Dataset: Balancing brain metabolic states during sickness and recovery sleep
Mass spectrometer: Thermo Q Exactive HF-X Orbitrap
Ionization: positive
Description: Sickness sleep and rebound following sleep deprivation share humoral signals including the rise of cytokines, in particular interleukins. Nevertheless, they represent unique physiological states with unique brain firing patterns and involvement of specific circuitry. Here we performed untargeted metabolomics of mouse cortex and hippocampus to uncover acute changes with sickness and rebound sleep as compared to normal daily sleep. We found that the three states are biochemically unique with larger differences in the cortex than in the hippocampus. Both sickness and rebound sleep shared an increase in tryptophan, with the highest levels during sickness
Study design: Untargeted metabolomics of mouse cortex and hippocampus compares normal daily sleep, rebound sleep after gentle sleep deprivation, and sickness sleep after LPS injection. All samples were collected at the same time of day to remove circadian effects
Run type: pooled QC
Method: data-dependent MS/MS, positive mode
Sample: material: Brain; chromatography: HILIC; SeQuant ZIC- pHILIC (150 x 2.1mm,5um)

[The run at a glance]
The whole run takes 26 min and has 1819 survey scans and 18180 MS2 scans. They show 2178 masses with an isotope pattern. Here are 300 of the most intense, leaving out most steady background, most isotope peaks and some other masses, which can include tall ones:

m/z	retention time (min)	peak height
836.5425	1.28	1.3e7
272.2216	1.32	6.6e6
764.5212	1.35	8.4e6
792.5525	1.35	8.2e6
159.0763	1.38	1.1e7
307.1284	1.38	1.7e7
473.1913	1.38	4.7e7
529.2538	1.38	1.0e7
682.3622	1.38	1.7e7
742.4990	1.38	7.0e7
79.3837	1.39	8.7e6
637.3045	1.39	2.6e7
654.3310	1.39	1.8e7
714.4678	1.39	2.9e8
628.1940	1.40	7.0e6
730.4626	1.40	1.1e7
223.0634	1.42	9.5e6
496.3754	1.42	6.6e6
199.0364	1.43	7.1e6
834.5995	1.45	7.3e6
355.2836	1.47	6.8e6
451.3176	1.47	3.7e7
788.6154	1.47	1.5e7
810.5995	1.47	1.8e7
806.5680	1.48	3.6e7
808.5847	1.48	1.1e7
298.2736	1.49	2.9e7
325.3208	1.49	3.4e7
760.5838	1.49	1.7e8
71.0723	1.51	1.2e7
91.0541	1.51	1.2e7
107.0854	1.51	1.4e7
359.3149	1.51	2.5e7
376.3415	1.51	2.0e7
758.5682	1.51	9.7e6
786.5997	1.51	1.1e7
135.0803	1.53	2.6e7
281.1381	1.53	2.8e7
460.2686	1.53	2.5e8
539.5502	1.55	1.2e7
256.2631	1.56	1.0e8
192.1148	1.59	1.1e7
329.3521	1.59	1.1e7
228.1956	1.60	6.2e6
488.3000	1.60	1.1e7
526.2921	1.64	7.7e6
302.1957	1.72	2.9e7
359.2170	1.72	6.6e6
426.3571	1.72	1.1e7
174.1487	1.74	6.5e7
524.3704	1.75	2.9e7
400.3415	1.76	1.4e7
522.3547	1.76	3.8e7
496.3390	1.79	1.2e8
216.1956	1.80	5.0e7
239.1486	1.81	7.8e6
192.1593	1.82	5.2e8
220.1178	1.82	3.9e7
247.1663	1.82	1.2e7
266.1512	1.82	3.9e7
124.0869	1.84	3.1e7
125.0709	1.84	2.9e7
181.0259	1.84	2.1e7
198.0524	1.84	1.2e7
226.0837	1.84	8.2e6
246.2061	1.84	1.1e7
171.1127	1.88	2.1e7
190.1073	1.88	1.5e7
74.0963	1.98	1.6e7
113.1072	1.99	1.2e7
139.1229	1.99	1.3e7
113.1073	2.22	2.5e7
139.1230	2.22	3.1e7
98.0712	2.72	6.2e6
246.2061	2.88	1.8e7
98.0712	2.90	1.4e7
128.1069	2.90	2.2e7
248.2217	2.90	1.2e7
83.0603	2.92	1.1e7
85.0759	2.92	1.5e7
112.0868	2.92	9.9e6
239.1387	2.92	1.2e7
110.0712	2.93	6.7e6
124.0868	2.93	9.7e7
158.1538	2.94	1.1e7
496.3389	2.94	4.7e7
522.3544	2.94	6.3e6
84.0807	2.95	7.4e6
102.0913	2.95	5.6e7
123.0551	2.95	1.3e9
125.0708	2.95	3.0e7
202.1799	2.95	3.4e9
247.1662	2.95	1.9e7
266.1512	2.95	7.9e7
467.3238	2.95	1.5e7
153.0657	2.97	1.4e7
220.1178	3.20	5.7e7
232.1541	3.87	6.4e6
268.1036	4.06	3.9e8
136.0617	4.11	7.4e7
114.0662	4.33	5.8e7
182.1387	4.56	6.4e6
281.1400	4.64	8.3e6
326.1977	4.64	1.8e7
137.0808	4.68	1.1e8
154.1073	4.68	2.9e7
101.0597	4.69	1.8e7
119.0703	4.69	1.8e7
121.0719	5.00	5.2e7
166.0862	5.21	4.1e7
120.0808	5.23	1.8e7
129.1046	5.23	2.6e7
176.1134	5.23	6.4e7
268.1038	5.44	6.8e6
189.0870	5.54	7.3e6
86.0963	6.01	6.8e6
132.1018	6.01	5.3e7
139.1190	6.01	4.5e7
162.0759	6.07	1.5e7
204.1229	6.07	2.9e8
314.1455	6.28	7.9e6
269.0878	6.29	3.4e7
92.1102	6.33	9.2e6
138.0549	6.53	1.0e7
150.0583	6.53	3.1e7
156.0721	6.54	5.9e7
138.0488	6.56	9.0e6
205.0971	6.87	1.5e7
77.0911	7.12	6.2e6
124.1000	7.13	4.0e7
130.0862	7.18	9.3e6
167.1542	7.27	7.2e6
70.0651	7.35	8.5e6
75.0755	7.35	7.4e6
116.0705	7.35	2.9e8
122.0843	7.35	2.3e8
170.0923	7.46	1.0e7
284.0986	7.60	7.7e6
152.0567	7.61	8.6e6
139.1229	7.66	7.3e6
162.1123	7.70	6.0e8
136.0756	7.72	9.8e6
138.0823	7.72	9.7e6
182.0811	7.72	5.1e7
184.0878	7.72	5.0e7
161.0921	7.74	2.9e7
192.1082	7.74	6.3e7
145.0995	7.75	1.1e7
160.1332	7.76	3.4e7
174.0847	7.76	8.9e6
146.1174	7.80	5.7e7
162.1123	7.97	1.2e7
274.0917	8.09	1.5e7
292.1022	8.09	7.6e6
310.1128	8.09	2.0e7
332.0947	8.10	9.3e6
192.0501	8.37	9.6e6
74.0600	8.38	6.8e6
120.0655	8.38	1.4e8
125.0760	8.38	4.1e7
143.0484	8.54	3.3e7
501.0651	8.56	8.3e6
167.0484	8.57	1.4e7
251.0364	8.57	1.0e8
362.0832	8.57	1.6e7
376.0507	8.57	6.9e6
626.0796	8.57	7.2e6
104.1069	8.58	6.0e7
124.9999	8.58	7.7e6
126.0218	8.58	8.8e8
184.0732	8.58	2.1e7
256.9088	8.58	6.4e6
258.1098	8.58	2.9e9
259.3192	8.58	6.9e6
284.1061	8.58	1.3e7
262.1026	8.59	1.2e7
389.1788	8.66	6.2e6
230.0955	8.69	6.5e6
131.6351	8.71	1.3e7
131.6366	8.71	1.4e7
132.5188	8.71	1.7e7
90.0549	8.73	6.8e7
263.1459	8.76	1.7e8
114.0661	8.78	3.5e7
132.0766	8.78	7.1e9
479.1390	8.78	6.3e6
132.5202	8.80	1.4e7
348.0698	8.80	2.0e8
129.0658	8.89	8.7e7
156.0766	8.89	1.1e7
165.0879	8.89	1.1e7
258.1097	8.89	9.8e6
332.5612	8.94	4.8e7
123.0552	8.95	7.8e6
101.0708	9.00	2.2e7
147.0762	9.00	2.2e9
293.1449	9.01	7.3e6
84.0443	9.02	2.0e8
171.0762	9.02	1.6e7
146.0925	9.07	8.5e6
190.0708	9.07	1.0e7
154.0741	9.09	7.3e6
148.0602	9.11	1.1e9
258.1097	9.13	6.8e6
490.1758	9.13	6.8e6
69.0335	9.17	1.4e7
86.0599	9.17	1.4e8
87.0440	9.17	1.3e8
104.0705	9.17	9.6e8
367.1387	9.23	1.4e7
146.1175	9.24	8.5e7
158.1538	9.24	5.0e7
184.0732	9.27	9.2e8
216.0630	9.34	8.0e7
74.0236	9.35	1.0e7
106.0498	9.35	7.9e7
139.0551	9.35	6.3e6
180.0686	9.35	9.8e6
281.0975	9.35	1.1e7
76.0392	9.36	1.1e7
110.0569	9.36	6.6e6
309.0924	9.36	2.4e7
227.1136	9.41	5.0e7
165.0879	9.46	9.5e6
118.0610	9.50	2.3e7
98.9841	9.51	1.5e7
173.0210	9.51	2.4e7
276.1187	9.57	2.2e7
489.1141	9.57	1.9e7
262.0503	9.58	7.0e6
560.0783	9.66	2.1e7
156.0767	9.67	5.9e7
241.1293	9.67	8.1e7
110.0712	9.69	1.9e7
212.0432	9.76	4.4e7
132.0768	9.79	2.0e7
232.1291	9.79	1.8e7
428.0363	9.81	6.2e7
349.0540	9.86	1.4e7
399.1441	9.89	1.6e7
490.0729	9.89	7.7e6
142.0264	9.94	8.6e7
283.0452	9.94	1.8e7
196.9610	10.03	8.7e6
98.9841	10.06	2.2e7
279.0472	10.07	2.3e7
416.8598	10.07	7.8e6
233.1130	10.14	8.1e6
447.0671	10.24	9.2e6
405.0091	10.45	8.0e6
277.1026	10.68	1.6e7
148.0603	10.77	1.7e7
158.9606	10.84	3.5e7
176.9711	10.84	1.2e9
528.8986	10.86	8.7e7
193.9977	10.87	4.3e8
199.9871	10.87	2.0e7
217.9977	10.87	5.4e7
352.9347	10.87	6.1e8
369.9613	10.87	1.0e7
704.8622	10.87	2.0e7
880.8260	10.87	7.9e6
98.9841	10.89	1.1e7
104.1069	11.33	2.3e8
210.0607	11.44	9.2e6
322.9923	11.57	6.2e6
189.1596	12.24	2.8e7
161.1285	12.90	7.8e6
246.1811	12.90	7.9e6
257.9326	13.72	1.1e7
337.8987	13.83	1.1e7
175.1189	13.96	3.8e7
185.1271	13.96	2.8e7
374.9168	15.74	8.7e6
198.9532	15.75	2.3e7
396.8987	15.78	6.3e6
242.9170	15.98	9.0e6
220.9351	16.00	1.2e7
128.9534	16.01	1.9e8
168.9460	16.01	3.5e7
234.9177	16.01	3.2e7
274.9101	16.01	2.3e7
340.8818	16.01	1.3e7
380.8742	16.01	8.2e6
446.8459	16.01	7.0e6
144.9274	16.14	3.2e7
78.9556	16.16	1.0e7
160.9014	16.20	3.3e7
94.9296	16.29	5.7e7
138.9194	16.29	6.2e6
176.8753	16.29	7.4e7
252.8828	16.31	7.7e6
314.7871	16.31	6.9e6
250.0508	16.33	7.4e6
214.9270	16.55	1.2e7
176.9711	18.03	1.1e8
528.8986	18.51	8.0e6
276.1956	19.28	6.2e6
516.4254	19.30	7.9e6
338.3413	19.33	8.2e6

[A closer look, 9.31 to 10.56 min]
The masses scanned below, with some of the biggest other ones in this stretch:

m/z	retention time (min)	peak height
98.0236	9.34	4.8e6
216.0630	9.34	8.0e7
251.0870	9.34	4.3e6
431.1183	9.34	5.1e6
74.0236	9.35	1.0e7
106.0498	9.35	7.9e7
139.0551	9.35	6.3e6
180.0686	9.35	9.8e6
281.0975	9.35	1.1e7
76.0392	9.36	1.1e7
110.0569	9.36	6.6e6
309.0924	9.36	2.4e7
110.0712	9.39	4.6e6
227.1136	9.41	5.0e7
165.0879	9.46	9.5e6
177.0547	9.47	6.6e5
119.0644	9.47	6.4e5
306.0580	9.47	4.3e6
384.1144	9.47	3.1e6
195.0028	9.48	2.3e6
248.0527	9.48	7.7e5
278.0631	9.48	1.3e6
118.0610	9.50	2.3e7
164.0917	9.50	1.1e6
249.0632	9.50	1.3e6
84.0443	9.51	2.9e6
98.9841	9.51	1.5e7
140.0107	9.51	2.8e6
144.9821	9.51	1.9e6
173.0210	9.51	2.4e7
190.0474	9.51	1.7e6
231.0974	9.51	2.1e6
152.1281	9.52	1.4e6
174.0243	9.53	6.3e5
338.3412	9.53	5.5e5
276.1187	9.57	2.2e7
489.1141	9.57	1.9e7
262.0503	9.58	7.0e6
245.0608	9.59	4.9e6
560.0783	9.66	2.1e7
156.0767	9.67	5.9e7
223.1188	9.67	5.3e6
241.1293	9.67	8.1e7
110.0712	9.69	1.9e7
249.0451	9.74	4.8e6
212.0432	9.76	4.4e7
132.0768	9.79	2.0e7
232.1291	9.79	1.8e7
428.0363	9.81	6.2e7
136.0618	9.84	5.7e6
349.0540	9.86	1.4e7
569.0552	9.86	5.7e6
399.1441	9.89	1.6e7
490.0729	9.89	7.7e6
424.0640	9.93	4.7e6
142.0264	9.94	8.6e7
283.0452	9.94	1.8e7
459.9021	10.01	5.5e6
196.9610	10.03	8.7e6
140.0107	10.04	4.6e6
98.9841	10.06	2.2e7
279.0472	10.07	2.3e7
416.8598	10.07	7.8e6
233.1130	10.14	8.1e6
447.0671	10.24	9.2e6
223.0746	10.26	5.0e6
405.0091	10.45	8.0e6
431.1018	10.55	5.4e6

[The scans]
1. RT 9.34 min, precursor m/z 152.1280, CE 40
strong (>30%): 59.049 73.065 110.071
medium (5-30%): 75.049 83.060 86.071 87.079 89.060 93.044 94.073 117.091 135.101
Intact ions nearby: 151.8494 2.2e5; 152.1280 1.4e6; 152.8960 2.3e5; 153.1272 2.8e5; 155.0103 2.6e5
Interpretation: C6H18NO3+; most likely C6H14O3 as [M+NH4]+. No structure assigned. Class: Organooxygen compounds.
Peak assignments:
  59.049 = C3H7O+
  73.065 = C4H9O+
  89.060 = C4H9O2+
  117.091 = C6H13O2+
  135.101 = C6H15O3+
Chance of each structure for C6H14O3 [M+NH4]+:
  2-(2-Ethoxyethoxy)ethanol, CCOCCOCCO, p=0.23
  3-(3-hydroxypropoxy)propan-1-ol, OCCCOCCCO, p=0.04
  other, p=0.73

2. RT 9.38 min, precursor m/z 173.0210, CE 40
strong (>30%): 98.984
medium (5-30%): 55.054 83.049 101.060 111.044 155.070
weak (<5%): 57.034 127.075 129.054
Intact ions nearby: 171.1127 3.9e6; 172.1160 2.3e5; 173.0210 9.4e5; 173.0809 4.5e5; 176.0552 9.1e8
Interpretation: Ion formula C3H10O6P+; adduct and structure open. May be an in-source fragment.
Peak assignments:
  98.984 = H4O4P+

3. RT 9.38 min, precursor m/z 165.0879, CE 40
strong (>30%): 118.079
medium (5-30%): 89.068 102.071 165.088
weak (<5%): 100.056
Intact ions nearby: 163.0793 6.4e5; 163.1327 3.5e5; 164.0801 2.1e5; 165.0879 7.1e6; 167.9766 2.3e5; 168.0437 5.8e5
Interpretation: Best ion formula, uncertain: C8H14NaO2+. Another ion of the same compound would help confirm this. Much of the strong signal is not assigned to this ion.

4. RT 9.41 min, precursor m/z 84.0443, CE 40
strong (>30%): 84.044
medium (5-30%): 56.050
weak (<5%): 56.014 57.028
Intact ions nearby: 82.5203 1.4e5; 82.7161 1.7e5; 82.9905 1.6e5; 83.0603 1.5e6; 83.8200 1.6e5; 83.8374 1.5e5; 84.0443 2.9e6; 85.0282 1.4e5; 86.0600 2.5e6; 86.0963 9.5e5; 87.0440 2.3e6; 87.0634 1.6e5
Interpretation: Ion formula C4H6NO+; adduct and structure open. May be an in-source fragment.
Peak assignments:
  56.050 = C3H6N+
  84.044 = C4H6NO+ (precursor)

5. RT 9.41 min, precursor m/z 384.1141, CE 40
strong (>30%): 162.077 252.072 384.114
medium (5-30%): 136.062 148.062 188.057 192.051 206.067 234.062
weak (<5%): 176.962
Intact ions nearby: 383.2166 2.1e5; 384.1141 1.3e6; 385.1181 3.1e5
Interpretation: [M+H]+, C14H17N5O8, O=C(O)CC(Nc1ncnc2c1ncn2C1OC(CO)C(O)C1O)C(=O)O, S-N6-succinyladenosine [level 2]. Compound class: Purine nucleosides.
Peak assignments:
  136.062 = C5H6N5+ protonated adenine
  148.062 = C6H6N5+
  162.077 = C7H8N5+
  188.057 = C8H6N5O+
  192.051 = C7H6N5O2+
  206.067 = C8H8N5O2+
  234.062 = C9H8N5O3+
  252.072 = C9H10N5O4+ from *n1cnc2c(NC(CC(=O)O)C(=O)O)ncnc21
  384.114 = C14H18N5O8+ (precursor)

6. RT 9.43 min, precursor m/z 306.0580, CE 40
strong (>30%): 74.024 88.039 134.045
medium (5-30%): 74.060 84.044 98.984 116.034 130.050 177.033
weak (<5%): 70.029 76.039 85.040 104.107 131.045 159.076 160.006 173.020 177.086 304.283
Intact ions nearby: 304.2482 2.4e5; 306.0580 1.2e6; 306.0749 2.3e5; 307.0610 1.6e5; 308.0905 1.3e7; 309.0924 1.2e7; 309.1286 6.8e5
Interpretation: Small ions: 130.050 C5H8NO3+, 116.034 C4H6NO3+, 88.039 C3H6NO2+, 84.044 C4H6NO+, 74.060 C3H8NO+, 74.024 C2H4NO2+. Ranked ion formulas (unconfirmed): C7H17NO10P+ 0.48. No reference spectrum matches.

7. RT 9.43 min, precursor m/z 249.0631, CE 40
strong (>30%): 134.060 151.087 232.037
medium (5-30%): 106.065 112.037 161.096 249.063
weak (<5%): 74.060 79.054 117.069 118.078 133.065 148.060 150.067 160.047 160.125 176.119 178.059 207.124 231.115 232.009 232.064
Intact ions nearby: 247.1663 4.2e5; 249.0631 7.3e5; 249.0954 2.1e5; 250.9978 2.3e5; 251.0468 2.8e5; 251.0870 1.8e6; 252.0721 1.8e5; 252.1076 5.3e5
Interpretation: C8H14N2O5P+; most likely C8H13N2O5P as [M+H]+. No structure assigned. Class: Pyridines and derivatives.
Peak assignments:
  74.060 = C3H8NO+
  79.054 = C6H7+
  106.065 = C7H8N+
  134.060 = C8H8NO+
  151.087 = C8H11N2O+
  232.037 = C8H11NO5P+
  249.063 = C8H14N2O5P+ (precursor)
Chance of each structure for C8H13N2O5P [M+H]+:
  pyridoxamine phosphate, Cc1ncc(COP(=O)(O)O)c(CN)c1O, p=0.45
  other, p=0.55

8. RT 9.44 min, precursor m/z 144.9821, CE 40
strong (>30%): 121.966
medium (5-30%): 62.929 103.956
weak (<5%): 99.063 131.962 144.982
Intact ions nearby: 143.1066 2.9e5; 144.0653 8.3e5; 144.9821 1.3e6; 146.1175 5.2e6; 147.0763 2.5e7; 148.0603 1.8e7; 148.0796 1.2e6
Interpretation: Likely inorganic or metal-containing ion.

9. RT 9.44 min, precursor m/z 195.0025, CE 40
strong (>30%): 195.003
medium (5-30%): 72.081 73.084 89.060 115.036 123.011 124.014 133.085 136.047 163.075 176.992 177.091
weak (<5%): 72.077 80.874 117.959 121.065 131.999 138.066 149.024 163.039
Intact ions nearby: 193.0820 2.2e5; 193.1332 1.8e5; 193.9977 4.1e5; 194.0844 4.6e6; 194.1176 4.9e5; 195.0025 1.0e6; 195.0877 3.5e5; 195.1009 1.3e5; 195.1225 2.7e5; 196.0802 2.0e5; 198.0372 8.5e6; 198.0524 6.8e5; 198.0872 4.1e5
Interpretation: Ion formula C3H9NaO6P+; adduct and structure open. May be an in-source fragment.

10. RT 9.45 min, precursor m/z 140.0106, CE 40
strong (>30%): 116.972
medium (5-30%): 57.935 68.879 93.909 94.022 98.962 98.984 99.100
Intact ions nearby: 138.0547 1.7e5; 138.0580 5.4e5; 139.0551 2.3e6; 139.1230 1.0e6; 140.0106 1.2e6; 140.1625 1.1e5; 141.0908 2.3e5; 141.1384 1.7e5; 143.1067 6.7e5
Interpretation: Likely inorganic or metal-containing ion.

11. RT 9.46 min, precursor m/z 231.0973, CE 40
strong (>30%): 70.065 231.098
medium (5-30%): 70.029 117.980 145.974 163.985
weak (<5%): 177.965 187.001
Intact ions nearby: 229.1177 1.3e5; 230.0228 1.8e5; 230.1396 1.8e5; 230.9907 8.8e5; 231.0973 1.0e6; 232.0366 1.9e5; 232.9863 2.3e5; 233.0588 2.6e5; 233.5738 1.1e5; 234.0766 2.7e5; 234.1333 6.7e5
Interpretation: C9H15N2O5+; most likely C9H14N2O5 as [M+H]+. No structure assigned.
Peak assignments:
  70.029 = C3H4NO+
  70.065 = C4H8N+
  231.098 = C9H15N2O5+ (precursor)
Chance of each structure for C9H14N2O5 [M+H]+:
  H-Pro-Asp-OH, O=C(O)CC(NC(=O)C1CCCN1)C(=O)O, p=0.12
  Aspartyl-proline, NC(CC(=O)O)C(=O)N1CCCC1C(=O)O, p=0.03
  other, p=0.85

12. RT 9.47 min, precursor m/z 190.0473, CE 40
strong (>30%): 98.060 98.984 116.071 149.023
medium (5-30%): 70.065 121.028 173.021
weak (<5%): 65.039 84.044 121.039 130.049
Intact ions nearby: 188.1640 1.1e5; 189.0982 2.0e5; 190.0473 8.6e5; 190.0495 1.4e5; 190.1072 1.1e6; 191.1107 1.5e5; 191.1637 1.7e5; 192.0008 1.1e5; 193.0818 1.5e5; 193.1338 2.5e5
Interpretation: C8H9NNaO3+; most likely C8H9NO3 as [M+Na]+. No structure assigned. The spectrum may be mixed.
Peak assignments:
  70.065 = C4H8N+
  98.060 = C5H8NO+
  121.028 = C7H5O2+
  149.023 = C8H5O3+
  173.021 = C8H6NaO3+

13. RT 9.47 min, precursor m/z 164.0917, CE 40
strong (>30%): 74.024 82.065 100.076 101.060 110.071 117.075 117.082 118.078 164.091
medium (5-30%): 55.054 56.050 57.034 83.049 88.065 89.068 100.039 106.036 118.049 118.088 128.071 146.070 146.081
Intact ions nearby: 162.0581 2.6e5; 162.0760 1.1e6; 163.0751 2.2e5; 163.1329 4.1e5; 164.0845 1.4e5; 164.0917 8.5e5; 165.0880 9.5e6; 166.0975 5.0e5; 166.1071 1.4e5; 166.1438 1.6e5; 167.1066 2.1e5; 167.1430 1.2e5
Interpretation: C6H14NO4+; most likely C6H13NO4 as [M+H]+. No structure assigned. Class: Carboxylic acids and derivatives.
Peak assignments:
  55.054 = C4H7+
  56.050 = C3H6N+
  57.034 = C3H5O+
  74.024 = C2H4NO2+
  82.065 = C5H8N+
  83.049 = C5H7O+
  100.039 = C4H6NO2+
  100.076 = C5H10NO+
  101.060 = C5H9O2+
  118.049 = C4H8NO3+
  128.071 = C6H10NO2+
  146.081 = C6H12NO3+
  164.091 = C6H14NO4+ (precursor)
Chance of each structure for C6H13NO4 [M+H]+:
  2-amino-5,6-dihydroxyhexanoic acid, NC(CCC(O)CO)C(=O)O, p=0.14
  2-amino-6,6-dihydroxyhexanoic acid, NC(CCCC(O)O)C(=O)O, p=0.06
  other, p=0.80

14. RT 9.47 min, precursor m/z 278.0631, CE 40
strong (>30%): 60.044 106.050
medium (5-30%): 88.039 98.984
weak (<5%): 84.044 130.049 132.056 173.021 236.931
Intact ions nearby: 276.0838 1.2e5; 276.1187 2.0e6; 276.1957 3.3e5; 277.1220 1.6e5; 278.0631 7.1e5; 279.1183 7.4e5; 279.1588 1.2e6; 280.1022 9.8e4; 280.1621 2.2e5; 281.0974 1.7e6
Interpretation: Best ion formula, uncertain: C6H17NO9P+. Another ion of the same compound would help confirm this.
Peak assignments:
  60.044 = C2H6NO+
  88.039 = C3H6NO2+
  98.984 = H4O4P+
  106.050 = C3H8NO3+
  173.021 = C3H10O6P+

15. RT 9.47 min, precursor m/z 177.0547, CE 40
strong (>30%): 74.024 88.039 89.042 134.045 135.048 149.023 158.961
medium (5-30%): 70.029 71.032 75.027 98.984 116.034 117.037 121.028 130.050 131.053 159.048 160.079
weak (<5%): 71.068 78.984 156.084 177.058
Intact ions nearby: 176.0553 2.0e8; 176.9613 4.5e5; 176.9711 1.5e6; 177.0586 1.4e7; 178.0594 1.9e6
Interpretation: Neutral losses: C2H4 to 149.023. Small ions: 70.029 C3H4NO+. No formula scored well. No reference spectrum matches. The spectrum may be mixed.

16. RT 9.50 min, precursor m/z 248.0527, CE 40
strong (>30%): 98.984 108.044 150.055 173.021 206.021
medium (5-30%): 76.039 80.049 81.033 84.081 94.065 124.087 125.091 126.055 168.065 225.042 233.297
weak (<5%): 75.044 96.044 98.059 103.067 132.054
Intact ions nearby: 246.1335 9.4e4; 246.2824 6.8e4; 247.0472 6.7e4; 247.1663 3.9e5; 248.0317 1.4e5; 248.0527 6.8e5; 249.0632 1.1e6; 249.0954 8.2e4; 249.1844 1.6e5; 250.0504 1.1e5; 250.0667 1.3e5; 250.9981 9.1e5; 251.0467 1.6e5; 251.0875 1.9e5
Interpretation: Neutral losses: C2H5NO2 to 173.021. Small ions: 168.065 C8H10NO3+, 126.055 C6H8NO2+, 108.044 C6H6NO+, 94.065 C6H8N+, 81.033 C5H5O+, 80.049 C5H6N+, 76.039 C2H6NO2+. Ranked ion formulas (unconfirmed): C10H11NNaO5+ 0.10. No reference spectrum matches.

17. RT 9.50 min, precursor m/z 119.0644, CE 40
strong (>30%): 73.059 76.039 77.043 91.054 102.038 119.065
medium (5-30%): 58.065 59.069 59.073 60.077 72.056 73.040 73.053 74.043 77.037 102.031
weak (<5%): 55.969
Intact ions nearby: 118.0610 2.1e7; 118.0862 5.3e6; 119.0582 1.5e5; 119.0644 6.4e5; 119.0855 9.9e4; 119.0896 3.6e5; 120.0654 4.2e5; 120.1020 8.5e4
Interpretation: Ion formula C3H8N3O2+; adduct and structure open. What was isolated is the M+1 isotope of that ion.

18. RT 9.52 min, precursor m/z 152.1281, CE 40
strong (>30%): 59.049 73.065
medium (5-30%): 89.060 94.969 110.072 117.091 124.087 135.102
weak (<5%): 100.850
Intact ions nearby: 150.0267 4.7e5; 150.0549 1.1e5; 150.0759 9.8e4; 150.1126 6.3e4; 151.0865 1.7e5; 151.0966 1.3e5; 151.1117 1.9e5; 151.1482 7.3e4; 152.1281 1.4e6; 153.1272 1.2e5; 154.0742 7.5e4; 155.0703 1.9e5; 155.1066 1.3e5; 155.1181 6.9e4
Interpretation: C6H18NO3+; most likely C6H14O3 as [M+NH4]+. No structure assigned. Class: Organooxygen compounds.
Peak assignments:
  59.049 = C3H7O+
  73.065 = C4H9O+
  89.060 = C4H9O2+
  117.091 = C6H13O2+
  135.102 = C6H15O3+

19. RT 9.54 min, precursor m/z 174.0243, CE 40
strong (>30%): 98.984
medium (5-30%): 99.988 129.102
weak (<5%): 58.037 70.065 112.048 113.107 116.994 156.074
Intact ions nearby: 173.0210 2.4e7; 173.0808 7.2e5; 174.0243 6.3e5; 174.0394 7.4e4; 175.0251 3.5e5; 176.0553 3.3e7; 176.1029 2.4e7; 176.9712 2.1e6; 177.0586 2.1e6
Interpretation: C3H10O6P+; most likely C3H9O6P as [M+H]+. No structure assigned. What was isolated is the M+1 isotope of that ion.

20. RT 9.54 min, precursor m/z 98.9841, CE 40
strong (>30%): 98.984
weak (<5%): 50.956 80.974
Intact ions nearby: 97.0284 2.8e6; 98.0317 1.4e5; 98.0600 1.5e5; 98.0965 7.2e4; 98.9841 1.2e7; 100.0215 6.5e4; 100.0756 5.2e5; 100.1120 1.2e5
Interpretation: Ion formula H4O4P+; adduct and structure open. May be an in-source fragment.
Peak assignments:
  80.974 = H2O3P+
  98.984 = H4O4P+ (precursor)

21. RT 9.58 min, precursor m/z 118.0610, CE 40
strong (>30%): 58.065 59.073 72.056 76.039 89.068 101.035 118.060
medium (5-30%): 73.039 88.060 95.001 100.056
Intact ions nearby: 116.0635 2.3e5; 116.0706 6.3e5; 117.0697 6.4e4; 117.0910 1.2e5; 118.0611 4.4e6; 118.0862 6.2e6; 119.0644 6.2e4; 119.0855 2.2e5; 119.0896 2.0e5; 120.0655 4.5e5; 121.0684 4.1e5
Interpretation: C3H8N3O2+; most likely C3H7N3O2 as [M+H]+. No structure assigned. The spectrum may be mixed.

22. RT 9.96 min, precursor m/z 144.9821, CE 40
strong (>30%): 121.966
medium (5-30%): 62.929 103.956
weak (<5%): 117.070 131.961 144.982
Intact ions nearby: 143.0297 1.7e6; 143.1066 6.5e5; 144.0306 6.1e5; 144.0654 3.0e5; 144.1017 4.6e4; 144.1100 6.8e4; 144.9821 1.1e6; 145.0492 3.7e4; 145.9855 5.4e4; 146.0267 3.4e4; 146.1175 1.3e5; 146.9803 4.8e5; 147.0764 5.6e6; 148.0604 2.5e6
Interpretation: Likely inorganic or metal-containing ion.

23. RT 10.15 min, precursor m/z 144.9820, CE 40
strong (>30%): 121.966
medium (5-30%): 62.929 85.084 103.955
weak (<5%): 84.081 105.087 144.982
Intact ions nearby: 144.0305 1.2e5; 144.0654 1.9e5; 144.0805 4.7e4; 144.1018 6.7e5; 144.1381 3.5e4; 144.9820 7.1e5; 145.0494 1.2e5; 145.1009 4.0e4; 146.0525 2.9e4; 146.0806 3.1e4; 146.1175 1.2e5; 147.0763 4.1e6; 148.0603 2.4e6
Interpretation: Likely inorganic or metal-containing ion. A better scan would help confirm this.

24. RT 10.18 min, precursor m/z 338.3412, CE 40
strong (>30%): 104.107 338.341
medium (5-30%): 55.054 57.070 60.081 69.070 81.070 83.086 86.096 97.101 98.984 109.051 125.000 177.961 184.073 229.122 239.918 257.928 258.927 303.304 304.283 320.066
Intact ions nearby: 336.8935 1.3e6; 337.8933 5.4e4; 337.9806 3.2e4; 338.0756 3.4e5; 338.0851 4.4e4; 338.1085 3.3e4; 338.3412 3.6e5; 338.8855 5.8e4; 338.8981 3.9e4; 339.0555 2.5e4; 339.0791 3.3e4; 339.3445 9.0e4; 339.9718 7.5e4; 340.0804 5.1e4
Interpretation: Best ion formula, uncertain: C22H44NO+. The spectrum may be mixed.
Peak assignments:
  55.054 = C4H7+
  57.070 = C4H9+
  60.081 = C3H10N+
  69.070 = C5H9+
  81.070 = C6H9+
  83.086 = C6H11+
  86.096 = C5H12N+
  97.101 = C7H13+
  104.107 = C5H14NO+
  303.304 = C22H39+
  338.341 = C22H44NO+ (precursor)

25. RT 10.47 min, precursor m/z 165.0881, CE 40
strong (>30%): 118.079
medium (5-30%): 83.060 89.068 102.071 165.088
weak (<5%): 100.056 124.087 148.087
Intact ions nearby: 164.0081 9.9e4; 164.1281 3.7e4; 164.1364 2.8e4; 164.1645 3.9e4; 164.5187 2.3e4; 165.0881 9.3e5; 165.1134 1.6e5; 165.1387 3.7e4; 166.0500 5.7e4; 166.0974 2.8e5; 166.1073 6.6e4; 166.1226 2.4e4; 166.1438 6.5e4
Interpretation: Best ion formula, uncertain: C8H14NaO2+. Another ion of the same compound would help confirm this. Much of the strong signal is not assigned to this ion.

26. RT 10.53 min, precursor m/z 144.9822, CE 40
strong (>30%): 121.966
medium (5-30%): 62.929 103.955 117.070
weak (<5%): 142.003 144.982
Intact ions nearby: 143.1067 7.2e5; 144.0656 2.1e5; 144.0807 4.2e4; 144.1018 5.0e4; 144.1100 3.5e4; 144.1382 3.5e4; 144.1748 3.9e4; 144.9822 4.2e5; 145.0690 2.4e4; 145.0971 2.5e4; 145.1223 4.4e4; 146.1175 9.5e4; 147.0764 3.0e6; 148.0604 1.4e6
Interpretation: Likely inorganic or metal-containing ion.

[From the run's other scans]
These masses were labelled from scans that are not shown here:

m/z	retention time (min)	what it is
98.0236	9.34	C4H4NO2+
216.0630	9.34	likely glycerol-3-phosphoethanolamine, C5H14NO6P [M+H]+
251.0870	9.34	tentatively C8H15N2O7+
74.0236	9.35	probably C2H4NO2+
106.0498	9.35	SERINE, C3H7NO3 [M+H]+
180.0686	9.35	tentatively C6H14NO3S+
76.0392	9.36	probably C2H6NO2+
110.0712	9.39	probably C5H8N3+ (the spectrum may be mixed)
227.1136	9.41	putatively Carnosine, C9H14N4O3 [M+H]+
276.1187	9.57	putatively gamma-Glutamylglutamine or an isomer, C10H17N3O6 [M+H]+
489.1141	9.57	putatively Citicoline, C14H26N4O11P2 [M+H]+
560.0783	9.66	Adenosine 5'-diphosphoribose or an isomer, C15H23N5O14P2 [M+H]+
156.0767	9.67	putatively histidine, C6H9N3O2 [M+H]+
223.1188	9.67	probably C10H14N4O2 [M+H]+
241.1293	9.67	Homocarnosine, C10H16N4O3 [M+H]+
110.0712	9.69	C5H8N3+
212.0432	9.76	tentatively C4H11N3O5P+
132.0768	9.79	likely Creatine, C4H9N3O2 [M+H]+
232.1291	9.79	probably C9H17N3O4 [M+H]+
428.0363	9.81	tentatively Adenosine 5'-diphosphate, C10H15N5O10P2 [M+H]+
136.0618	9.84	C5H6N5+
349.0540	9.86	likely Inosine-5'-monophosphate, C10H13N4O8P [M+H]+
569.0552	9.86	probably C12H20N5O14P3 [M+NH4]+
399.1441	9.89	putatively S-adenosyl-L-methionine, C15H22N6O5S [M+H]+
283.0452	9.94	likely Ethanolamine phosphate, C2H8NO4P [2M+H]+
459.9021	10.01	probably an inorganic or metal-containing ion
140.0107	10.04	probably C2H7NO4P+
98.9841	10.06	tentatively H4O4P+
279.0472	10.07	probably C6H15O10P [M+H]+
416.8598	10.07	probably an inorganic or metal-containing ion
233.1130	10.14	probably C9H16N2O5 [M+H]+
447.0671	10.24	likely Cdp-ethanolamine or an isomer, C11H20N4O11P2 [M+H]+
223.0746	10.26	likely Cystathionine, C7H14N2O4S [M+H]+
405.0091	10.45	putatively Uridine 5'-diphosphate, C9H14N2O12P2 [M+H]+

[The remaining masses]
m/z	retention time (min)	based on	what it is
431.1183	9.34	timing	probably [2M+H]+ of the molecule that gives 216.0630 (likely glycerol-3-phosphoethanolamine)
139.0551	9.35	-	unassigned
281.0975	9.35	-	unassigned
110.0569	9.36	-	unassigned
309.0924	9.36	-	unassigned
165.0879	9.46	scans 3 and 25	tentatively C8H14NaO2+ (the spectrum may be mixed)
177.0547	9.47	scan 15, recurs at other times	unassigned (perhaps background, or a peak's tail)
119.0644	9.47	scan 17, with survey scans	probably an isotope peak of 118.0610
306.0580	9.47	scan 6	unassigned
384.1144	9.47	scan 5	putatively S-N6-succinyladenosine, C14H17N5O8 [M+H]+
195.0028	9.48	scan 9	probably C3H9NaO6P+
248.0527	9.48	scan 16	unassigned
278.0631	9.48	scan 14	tentatively C6H17NO9P+
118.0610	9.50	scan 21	probably C3H7N3O2 [M+H]+ (the spectrum may be mixed)
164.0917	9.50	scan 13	probably C6H13NO4 [M+H]+
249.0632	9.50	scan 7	probably C8H13N2O5P [M+H]+
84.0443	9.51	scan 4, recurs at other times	probably C4H6NO+ (perhaps background, or a peak's tail)
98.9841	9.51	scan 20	probably H4O4P+
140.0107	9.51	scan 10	probably an inorganic or metal-containing ion
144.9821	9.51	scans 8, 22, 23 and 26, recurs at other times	probably an inorganic or metal-containing ion (perhaps background, or a peak's tail)
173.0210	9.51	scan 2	C3H10O6P+
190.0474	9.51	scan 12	probably C8H9NO3 [M+Na]+ (the spectrum may be mixed)
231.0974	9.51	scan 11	probably C9H14N2O5 [M+H]+
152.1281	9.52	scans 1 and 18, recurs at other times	probably C6H14O3 [M+NH4]+ (perhaps background, or a peak's tail)
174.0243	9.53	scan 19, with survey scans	probably an isotope peak of 173.0210
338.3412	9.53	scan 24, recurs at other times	tentatively C22H44NO+ (the spectrum may be mixed) (perhaps background, or a peak's tail)
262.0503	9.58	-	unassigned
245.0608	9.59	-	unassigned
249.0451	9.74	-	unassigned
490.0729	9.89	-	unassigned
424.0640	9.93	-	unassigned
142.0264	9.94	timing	probably [M+H]+ of the molecule that gives 283.0452 (likely Ethanolamine phosphate)
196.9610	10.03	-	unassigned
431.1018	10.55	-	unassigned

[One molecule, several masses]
- At 9.34 min, 2 masses probably come from one molecule, likely glycerol-3-phosphoethanolamine (C5H14NO6P): 216.0630 [M+H]+ and 431.1183 [2M+H]+.
- At 9.94 min, 2 masses probably come from one molecule, likely Ethanolamine phosphate (C2H8NO4P): 283.0452 [2M+H]+ and 142.0264 [M+H]+.